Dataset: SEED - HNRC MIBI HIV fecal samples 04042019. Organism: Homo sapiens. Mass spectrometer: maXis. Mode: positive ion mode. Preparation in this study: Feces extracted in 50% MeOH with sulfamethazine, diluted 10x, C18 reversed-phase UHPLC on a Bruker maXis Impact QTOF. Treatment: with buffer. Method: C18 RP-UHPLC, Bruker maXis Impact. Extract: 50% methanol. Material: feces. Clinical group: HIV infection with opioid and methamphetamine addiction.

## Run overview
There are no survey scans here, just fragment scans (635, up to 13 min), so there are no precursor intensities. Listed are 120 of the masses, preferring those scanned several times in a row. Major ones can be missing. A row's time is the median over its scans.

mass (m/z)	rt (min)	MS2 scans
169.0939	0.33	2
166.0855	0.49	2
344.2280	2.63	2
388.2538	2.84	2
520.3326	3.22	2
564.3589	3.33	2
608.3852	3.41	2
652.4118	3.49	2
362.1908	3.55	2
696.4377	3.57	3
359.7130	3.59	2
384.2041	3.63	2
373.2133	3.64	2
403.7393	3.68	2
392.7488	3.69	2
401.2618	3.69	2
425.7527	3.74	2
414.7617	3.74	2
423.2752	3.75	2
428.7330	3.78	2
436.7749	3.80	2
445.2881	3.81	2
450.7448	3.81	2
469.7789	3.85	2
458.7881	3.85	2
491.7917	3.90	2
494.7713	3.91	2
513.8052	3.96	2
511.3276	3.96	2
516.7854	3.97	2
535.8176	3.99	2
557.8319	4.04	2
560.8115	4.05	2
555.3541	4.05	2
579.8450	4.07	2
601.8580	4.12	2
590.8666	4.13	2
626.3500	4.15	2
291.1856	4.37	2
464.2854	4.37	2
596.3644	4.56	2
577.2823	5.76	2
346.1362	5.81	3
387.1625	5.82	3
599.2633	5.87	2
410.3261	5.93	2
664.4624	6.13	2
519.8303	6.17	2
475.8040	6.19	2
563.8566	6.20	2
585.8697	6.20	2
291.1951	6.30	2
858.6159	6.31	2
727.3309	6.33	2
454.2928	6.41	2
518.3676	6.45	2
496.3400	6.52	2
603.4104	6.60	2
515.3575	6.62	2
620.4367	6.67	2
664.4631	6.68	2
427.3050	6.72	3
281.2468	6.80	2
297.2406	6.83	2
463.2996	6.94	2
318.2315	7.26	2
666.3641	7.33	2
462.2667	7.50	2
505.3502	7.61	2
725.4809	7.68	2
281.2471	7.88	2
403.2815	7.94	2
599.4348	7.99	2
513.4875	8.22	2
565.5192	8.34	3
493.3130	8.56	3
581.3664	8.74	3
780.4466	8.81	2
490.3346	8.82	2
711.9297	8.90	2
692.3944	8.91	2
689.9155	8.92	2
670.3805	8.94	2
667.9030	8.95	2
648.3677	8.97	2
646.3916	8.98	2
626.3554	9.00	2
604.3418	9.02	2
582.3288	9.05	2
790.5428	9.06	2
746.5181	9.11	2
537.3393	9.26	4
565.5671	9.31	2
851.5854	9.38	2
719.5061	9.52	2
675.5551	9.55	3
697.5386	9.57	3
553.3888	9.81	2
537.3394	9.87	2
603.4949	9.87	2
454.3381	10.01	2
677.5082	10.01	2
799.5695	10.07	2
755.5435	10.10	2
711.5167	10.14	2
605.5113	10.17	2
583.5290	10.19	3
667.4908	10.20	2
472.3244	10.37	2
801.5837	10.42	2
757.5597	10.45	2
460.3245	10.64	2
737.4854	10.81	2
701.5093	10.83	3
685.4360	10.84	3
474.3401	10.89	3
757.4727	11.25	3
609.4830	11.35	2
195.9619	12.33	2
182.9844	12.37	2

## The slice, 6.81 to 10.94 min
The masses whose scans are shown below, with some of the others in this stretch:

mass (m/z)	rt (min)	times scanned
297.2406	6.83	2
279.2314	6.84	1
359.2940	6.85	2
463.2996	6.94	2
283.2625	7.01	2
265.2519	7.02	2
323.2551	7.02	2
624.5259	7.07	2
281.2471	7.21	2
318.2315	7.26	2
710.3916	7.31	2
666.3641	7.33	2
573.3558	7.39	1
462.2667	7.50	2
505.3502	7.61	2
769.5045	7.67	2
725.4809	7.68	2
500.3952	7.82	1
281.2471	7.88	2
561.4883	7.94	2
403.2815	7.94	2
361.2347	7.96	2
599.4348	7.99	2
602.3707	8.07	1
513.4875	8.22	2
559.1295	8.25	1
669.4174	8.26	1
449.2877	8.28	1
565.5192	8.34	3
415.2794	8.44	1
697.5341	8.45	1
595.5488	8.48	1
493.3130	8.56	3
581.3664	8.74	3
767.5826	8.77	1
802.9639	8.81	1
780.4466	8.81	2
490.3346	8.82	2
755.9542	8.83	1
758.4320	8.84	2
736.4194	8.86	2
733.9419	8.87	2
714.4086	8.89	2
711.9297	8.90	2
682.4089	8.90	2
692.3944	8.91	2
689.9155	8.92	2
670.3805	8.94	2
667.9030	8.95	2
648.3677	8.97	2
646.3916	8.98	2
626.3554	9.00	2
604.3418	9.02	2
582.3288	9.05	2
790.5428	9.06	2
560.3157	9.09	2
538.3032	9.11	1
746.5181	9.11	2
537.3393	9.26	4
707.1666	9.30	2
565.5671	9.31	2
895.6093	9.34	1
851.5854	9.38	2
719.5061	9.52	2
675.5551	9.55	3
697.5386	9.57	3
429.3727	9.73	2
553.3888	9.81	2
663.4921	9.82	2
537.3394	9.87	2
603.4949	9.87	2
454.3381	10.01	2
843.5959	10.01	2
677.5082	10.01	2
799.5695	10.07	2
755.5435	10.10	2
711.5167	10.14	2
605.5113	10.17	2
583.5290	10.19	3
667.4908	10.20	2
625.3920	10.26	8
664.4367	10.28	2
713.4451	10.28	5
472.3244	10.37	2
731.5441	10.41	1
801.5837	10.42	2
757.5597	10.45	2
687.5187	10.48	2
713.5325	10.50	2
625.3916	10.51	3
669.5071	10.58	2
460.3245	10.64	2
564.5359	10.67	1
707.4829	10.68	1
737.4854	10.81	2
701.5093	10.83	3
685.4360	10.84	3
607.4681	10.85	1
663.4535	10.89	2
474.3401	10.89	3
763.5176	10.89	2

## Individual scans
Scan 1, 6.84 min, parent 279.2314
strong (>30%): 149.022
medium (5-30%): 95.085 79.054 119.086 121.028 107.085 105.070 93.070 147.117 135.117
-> The ion is C18H31O2+. This scan alone may not settle the call. Much of the strong signal is not assigned to this ion.

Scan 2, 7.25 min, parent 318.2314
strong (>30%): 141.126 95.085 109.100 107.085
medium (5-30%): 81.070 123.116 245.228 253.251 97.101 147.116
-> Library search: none. No confident formula. By mass alone: 123.116 C9H15+, 107.085 C8H11+, 97.101 C7H13+, 95.085 C7H11+, 81.070 C6H9+.

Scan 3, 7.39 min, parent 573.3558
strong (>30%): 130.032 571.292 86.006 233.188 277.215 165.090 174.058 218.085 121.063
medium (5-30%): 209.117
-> C29H53N2O7S+; most likely C29H49NO7S as [M+NH4]+. No structure assigned.
Peak formulas, by exact mass: 277.215 C18H29O2+; 218.085 C9H16NO3S+; 209.117 C12H17O3+; 174.058 C7H12NO2S+; 165.090 C10H13O2+; 130.032 C5H8NOS+; 86.006 C3H4NS+

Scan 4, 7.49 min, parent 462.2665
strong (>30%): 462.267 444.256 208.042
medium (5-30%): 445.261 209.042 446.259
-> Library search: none. Ranked ion formulas (unconfirmed): C26H40NO4S+, score 0.76. If right, neutral C26H39NO4S, [M+H]+. Assuming C26H40NO4S+: fragment formulas: 444.256 C26H38NO3S+, 209.042 C14H9S+, 208.042 C10H10NO2S+. Losses from the precursor: H2O to 444.256.

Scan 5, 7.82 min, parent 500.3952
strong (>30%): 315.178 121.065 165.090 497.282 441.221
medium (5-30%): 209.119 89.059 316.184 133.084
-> Tentative composition C28H54NO6+.
Peak formulas, by exact mass: 315.178 C16H27O6+; 209.119 C15H15N+•; 165.090 C10H13O2+; 121.065 C8H9O+

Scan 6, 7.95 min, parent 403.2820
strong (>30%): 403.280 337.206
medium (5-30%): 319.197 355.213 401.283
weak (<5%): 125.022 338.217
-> Tentative composition C23H40NaO4+. This scan alone may not settle the call.

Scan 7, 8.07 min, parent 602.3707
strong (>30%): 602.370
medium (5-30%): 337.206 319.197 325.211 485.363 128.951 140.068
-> Tentative composition C27H56NO13+. This scan alone may not settle the call.

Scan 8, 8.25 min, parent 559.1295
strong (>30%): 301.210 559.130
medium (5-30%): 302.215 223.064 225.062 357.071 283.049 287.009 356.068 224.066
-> Likely siloxane background ion. This scan alone may not settle the call.

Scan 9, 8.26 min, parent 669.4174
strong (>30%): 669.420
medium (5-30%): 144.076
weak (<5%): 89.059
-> Tentative composition C34H62NaO11+. Another ion of the same compound would help confirm this.

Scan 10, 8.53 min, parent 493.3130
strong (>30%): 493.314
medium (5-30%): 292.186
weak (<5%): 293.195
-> Tentatively CC(C)(C)CC(C)(C)c1ccc(OCCOCCOCCOCCOCCOCCO)cc1 (C26H46O7, [M+Na]+). Another ion of the same compound would help confirm this.
Peak formulas, by exact mass: 493.314 C26H46NaO7+ (precursor); 293.195 C14H29O6+

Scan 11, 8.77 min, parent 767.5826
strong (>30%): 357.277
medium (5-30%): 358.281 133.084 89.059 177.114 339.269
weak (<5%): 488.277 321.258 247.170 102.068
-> C48H79O7+; most likely C48H78O7 as [M+H]+. No structure assigned. Class: Steroids and steroid derivatives. This scan alone may not settle the call.
Peak formulas, by exact mass: 357.277 C24H37O2+; 321.258 C24H33+
Structure candidates for C48H78O7 [M+H]+, most likely first: CC(CCC(=O)OC1CCC2(C)C(C1)CC(O)C1C2CCC2(C)C(C(C)CCC(=O)O)CCC12)C1CCC2C3C(O)CC4CC(O)CCC4(C)C3CCC12C, p=0.11; CC(CCC(=O)OC1CCC2(C)C(CCC3C2CC(O)C2(C)C(C(C)CCC(=O)O)CCC32)C1)C1CCC2C3CCC4CC(O)CCC4(C)C3CC(O)C12C, p=0.08; CC(CCC(=O)O)C1CCC2C3C(O)CC4CC(OC(=O)CCC(C)C5CCC6C7CCC8CC(O)CCC8(C)C7CC(O)C56C)CCC4(C)C3CCC12C, p=0.03; CC(CCC(=O)OC1CCC2(C)C(C1)CC(O)C1C2CCC2(C)C(C(C)CCC(=O)O)CCC12)C1CCC2C3CC(O)C4CC(O)CCC4(C)C3CCC12C, p=0.03; CC(CCC(=O)OC1CC2CC(O)CCC2(C)C2CCC3(C)C(C(C)CCC(=O)O)CCC3C12)C1CCC2C3C(O)CC4CC(O)CCC4(C)C3CCC12C, p=0.03; none of these, p=0.72

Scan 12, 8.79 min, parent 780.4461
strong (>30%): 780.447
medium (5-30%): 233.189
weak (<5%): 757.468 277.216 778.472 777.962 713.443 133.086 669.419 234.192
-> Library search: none. No confident formula.

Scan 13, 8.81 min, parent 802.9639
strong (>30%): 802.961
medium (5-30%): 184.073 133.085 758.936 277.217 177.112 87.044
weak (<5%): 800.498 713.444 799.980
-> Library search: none. No confident formula. By mass alone: 87.044 C4H7O2+.

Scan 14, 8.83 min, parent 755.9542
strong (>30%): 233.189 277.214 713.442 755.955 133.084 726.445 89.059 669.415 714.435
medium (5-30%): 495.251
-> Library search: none. No confident formula. By mass alone: 89.059 C4H9O2+. Often a marker: 89.059 (polyethylene glycol unit); isomers are possible.

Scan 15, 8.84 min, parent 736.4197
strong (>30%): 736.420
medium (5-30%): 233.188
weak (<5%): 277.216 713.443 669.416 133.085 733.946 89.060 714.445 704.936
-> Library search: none. No confident formula. By mass alone: 133.085 C6H13O3+, 89.060 C4H9O2+. Often a marker: 133.085 (polyethylene glycol unit), 89.060 (polyethylene glycol unit); isomers are possible.

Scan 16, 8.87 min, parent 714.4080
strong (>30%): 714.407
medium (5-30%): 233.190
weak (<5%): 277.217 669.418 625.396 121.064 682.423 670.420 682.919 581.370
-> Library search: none. No confident formula.

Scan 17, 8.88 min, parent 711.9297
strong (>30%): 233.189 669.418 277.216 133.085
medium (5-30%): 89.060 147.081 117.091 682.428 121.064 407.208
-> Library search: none. No confident formula. By mass alone: 121.064 C8H9O+, 117.091 C6H13O2+, 89.060 C4H9O2+. Often a marker: 89.060 (polyethylene glycol unit); isomers are possible.

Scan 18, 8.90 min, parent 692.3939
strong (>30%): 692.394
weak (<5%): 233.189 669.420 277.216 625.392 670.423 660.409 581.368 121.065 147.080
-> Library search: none. No confident formula.

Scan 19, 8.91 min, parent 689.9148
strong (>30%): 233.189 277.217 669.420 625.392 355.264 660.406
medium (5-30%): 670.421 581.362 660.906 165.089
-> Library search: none. No confident formula.

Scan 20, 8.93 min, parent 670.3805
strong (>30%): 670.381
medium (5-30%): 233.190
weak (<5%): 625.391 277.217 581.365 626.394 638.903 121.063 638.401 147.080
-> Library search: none. No confident formula.

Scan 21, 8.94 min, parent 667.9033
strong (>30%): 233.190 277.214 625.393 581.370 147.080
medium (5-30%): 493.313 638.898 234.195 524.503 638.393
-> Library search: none. No confident formula.

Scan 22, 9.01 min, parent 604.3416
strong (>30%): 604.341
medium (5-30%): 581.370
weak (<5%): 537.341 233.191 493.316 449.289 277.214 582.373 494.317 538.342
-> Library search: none. No confident formula.

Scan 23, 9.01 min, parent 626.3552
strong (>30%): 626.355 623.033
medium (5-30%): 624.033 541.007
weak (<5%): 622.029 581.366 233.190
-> Tentative composition C32H52NO11+. This scan alone may not settle the call.

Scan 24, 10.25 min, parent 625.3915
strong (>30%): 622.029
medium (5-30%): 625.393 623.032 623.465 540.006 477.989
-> Tentative composition C34H57O10+. This spectrum alone may not be enough to confirm it. Much of the strong signal is not assigned to this ion.

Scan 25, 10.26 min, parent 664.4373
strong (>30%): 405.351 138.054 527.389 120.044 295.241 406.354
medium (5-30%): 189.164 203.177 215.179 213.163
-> C44H58NO4+; most likely C44H57NO4 as [M+H]+. No structure assigned.
Peak formulas, by exact mass: 527.389 C37H51O2+; 405.351 C30H45+; 295.241 C22H31+; 215.179 C16H23+; 213.163 C16H21+; 189.164 C14H21+; 138.054 C7H8NO2+; 120.044 C7H6NO+
Structure candidates, most likely first: Zucchini factor B, CC1(COC(=O)c2ccccc2)CCC2(C)CCC3(C)C4=CCC5C(C)(CCC(OC(=O)c6ccc(N)cc6)C5(C)C)C4=CCC3(C)C2C1 as [M+H]+, p=0.50; 7-Epizucchini factor A, CC1(COC(=O)c2ccccc2)CCC2(C)CCC3(C)C4=C(CCC3(C)C2C1)C1(C)CCC(OC(=O)c2ccc(N)cc2)C(C)(C)C1CC4O as [M+H-H2O]+, p=0.05; none of these, p=0.45

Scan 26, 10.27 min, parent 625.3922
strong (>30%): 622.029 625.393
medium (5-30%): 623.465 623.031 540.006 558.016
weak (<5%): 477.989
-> Tentative composition C32H58NaO10+. Another ion of the same compound would help confirm this. Much of the strong signal is not assigned to this ion.

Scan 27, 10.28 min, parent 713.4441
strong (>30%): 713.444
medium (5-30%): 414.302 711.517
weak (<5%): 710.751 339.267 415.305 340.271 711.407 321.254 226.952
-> Tentative composition C36H66NaO12+. Another ion of the same compound would help confirm this.

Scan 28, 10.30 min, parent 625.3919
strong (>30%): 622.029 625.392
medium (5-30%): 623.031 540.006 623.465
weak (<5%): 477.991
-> Tentative composition C32H58NaO10+. Another ion of the same compound would help confirm this. Much of the strong signal is not assigned to this ion.

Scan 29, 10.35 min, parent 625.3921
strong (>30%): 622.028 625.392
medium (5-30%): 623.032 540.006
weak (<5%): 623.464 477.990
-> Tentative composition C32H58NaO10+. Another ion of the same compound would help confirm this. Much of the strong signal is not assigned to this ion.

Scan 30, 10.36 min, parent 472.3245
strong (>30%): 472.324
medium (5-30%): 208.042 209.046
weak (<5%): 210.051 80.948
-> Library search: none. Ranked ion formulas (unconfirmed): C23H47NNaO7+, score 0.14.

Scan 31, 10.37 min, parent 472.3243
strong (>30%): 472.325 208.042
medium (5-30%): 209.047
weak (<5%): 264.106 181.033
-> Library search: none. Ranked ion formulas (unconfirmed): C23H47NNaO7+, score 0.31.

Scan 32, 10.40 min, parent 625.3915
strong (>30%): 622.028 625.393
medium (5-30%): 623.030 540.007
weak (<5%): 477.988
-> The ion is C32H58NaO10+. Another ion of the same compound would help confirm this. Much of the strong signal is not assigned to this ion.

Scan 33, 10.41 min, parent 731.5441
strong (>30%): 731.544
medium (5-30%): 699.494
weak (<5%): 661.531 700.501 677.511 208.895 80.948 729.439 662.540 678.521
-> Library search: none. No confident formula. Losses from the precursor: CH5N to 700.501, 3 H2O to 677.511.

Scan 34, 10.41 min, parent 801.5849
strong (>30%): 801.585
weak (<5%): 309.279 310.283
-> C46H82NaO9+; most likely C46H82O9 as [M+Na]+. No structure assigned. Another ion of the same compound would help confirm this.
Peak formulas, by exact mass: 801.585 C46H82NaO9+ (precursor); 309.279 C20H37O2+

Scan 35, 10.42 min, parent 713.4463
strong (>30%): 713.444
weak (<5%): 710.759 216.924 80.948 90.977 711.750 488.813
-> Tentative composition C36H66NaO12+. Another ion of the same compound would help confirm this.

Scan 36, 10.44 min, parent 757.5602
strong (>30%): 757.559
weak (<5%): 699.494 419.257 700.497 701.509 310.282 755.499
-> Tentative composition C44H78NaO8+. Another ion of the same compound would help confirm this.

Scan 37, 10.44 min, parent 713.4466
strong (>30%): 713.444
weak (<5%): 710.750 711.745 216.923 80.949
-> Tentative composition C36H66NaO12+. Another ion of the same compound would help confirm this.

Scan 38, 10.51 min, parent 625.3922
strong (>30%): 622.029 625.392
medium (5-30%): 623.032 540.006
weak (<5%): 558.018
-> The ion is C32H58NaO10+. Another ion of the same compound would help confirm this. Much of the strong signal is not assigned to this ion.

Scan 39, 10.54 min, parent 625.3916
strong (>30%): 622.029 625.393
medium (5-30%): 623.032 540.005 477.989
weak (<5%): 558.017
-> Tentative composition C32H58NaO10+. Another ion of the same compound would help confirm this. Much of the strong signal is not assigned to this ion.

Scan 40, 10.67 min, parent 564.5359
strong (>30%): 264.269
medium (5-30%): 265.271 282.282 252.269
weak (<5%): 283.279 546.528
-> Tentatively the lipid Cer 36:2;O2 (C36H69NO3, [M+H]+).
Peak formulas, by exact mass: 264.269 C18H34N+; 252.269 C17H34N+

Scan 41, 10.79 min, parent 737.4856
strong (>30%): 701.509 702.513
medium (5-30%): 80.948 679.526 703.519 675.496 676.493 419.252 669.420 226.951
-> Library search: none. No confident formula. Losses from the precursor: HCl to 701.509, C5H8 to 669.420.

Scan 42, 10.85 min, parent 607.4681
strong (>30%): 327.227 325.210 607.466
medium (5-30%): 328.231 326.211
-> The ion is C38H64NaO4+. This scan alone may not settle the call.

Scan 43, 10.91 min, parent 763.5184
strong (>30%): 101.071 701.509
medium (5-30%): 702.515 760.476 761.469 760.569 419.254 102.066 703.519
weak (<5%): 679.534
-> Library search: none. No confident formula. By mass alone: 102.066 C3H8N3O+, 101.071 C4H9N2O+.

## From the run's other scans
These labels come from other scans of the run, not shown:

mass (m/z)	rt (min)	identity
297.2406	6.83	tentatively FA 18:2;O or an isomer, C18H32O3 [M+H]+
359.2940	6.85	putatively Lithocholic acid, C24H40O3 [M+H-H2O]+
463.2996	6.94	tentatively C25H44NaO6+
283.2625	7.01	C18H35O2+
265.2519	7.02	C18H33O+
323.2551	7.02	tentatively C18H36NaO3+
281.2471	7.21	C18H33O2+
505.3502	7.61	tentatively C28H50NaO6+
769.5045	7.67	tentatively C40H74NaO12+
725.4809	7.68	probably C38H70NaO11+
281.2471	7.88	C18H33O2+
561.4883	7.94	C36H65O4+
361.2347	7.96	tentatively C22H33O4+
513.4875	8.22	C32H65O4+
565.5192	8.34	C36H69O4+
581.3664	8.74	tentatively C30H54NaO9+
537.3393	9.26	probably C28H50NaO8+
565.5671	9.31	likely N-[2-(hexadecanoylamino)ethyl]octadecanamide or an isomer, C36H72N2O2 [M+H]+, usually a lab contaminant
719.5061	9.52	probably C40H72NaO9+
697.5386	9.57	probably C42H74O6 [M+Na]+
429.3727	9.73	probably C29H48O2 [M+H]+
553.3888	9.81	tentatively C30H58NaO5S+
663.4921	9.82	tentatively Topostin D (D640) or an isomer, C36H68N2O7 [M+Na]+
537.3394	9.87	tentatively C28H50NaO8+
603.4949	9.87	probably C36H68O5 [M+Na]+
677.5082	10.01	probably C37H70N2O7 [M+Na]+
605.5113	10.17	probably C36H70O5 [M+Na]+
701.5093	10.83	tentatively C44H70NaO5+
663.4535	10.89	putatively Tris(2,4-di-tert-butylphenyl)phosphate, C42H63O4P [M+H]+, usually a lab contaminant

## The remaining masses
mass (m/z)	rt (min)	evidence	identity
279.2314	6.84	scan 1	probably C18H31O2+ (the spectrum may be mixed)
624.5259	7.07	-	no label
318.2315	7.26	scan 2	no label
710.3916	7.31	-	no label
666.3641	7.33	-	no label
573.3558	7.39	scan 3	probably C29H49NO7S [M+NH4]+
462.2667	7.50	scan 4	no label
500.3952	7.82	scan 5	tentatively C28H54NO6+
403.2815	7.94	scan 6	tentatively C23H40NaO4+
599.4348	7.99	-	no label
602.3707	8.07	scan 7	tentatively C27H56NO13+
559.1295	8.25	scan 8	probably a siloxane background ion
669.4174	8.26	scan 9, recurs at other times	tentatively C34H62NaO11+ (perhaps background, or a peak's tail)
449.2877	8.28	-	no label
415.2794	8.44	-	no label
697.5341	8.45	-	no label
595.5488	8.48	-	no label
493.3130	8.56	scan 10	tentatively CC(C)(C)CC(C)(C)c1ccc(OCCOCCOCCOCCOCCOCCO)cc1, C26H46O7 [M+Na]+, usually a lab contaminant
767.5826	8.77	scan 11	probably C48H78O7 [M+H]+
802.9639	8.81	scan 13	no label
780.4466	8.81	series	probably an ethoxylated polymer, in a series with steps of C2H4O
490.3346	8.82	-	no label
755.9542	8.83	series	probably an ethoxylated polymer, in a series with steps of C2H4O
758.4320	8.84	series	probably an ethoxylated polymer, in a series with steps of C2H4O
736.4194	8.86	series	probably an ethoxylated polymer, in a series with steps of C2H4O
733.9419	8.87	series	probably an ethoxylated polymer, in a series with steps of C2H4O
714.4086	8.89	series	probably an ethoxylated polymer, in a series with steps of C2H4O
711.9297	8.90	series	probably an ethoxylated polymer, in a series with steps of C2H4O
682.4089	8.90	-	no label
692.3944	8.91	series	probably an ethoxylated polymer, in a series with steps of C2H4O
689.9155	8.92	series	probably an ethoxylated polymer, in a series with steps of C2H4O
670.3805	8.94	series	probably an ethoxylated polymer, in a series with steps of C2H4O
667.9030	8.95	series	probably an ethoxylated polymer, in a series with steps of C2H4O
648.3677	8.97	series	probably an ethoxylated polymer, in a series with steps of C2H4O
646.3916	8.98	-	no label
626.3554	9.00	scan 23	tentatively C32H52NO11+, in a PEG-type series, so probably a contaminant
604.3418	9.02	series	probably an ethoxylated polymer, in a series with steps of C2H4O
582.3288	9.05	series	probably an ethoxylated polymer, in a series with steps of C2H4O
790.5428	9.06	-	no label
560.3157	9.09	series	probably an ethoxylated polymer, in a series with steps of C2H4O
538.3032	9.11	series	probably an ethoxylated polymer, in a series with steps of C2H4O
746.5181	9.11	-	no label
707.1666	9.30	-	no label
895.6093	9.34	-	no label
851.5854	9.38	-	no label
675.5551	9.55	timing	probably [M+H]+ of the molecule that gives 697.5386 (C42H74O6)
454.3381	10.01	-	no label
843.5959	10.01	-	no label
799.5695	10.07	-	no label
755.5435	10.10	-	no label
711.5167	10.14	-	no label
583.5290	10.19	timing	probably [M+H]+ of the molecule that gives 605.5113 (C36H70O5)
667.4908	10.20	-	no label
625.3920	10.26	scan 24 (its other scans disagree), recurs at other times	tentatively C34H57O10+ (the spectrum may be mixed) (perhaps background, or a peak's tail)
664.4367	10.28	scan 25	probably C44H57NO4 [M+H]+
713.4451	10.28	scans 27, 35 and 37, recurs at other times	tentatively C36H66NaO12+ (perhaps background, or a peak's tail)
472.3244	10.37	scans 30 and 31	no label
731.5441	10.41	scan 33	no label
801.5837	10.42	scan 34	probably C46H82O9 [M+Na]+
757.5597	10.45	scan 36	tentatively C44H78NaO8+
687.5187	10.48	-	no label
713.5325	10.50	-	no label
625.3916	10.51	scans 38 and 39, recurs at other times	probably C32H58NaO10+ (the spectrum may be mixed) (perhaps background, or a peak's tail)
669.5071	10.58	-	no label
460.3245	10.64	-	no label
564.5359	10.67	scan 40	tentatively Cer 36:2;O2, C36H69NO3 [M+H]+
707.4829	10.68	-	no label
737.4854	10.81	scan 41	no label
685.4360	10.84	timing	probably [M+Na]+ of the molecule that gives 663.4535 (putatively Tris(2,4-di-tert-butylphenyl)phosphate), usually a lab contaminant
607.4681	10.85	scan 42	probably C38H64NaO4+
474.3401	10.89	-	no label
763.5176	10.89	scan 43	no label

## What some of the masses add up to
- At 9.57 min, 2 masses probably come from one molecule, C42H74O6: 697.5386 [M+Na]+ and 675.5551 [M+H]+.
- At 10.17 min, 2 masses probably come from one molecule, C36H70O5: 605.5113 [M+Na]+ and 583.5290 [M+H]+.
- At 10.89 min, 2 masses probably come from one molecule, putatively Tris(2,4-di-tert-butylphenyl)phosphate (C42H63O4P), usually a lab contaminant: 663.4535 [M+H]+ and 685.4360 [M+Na]+.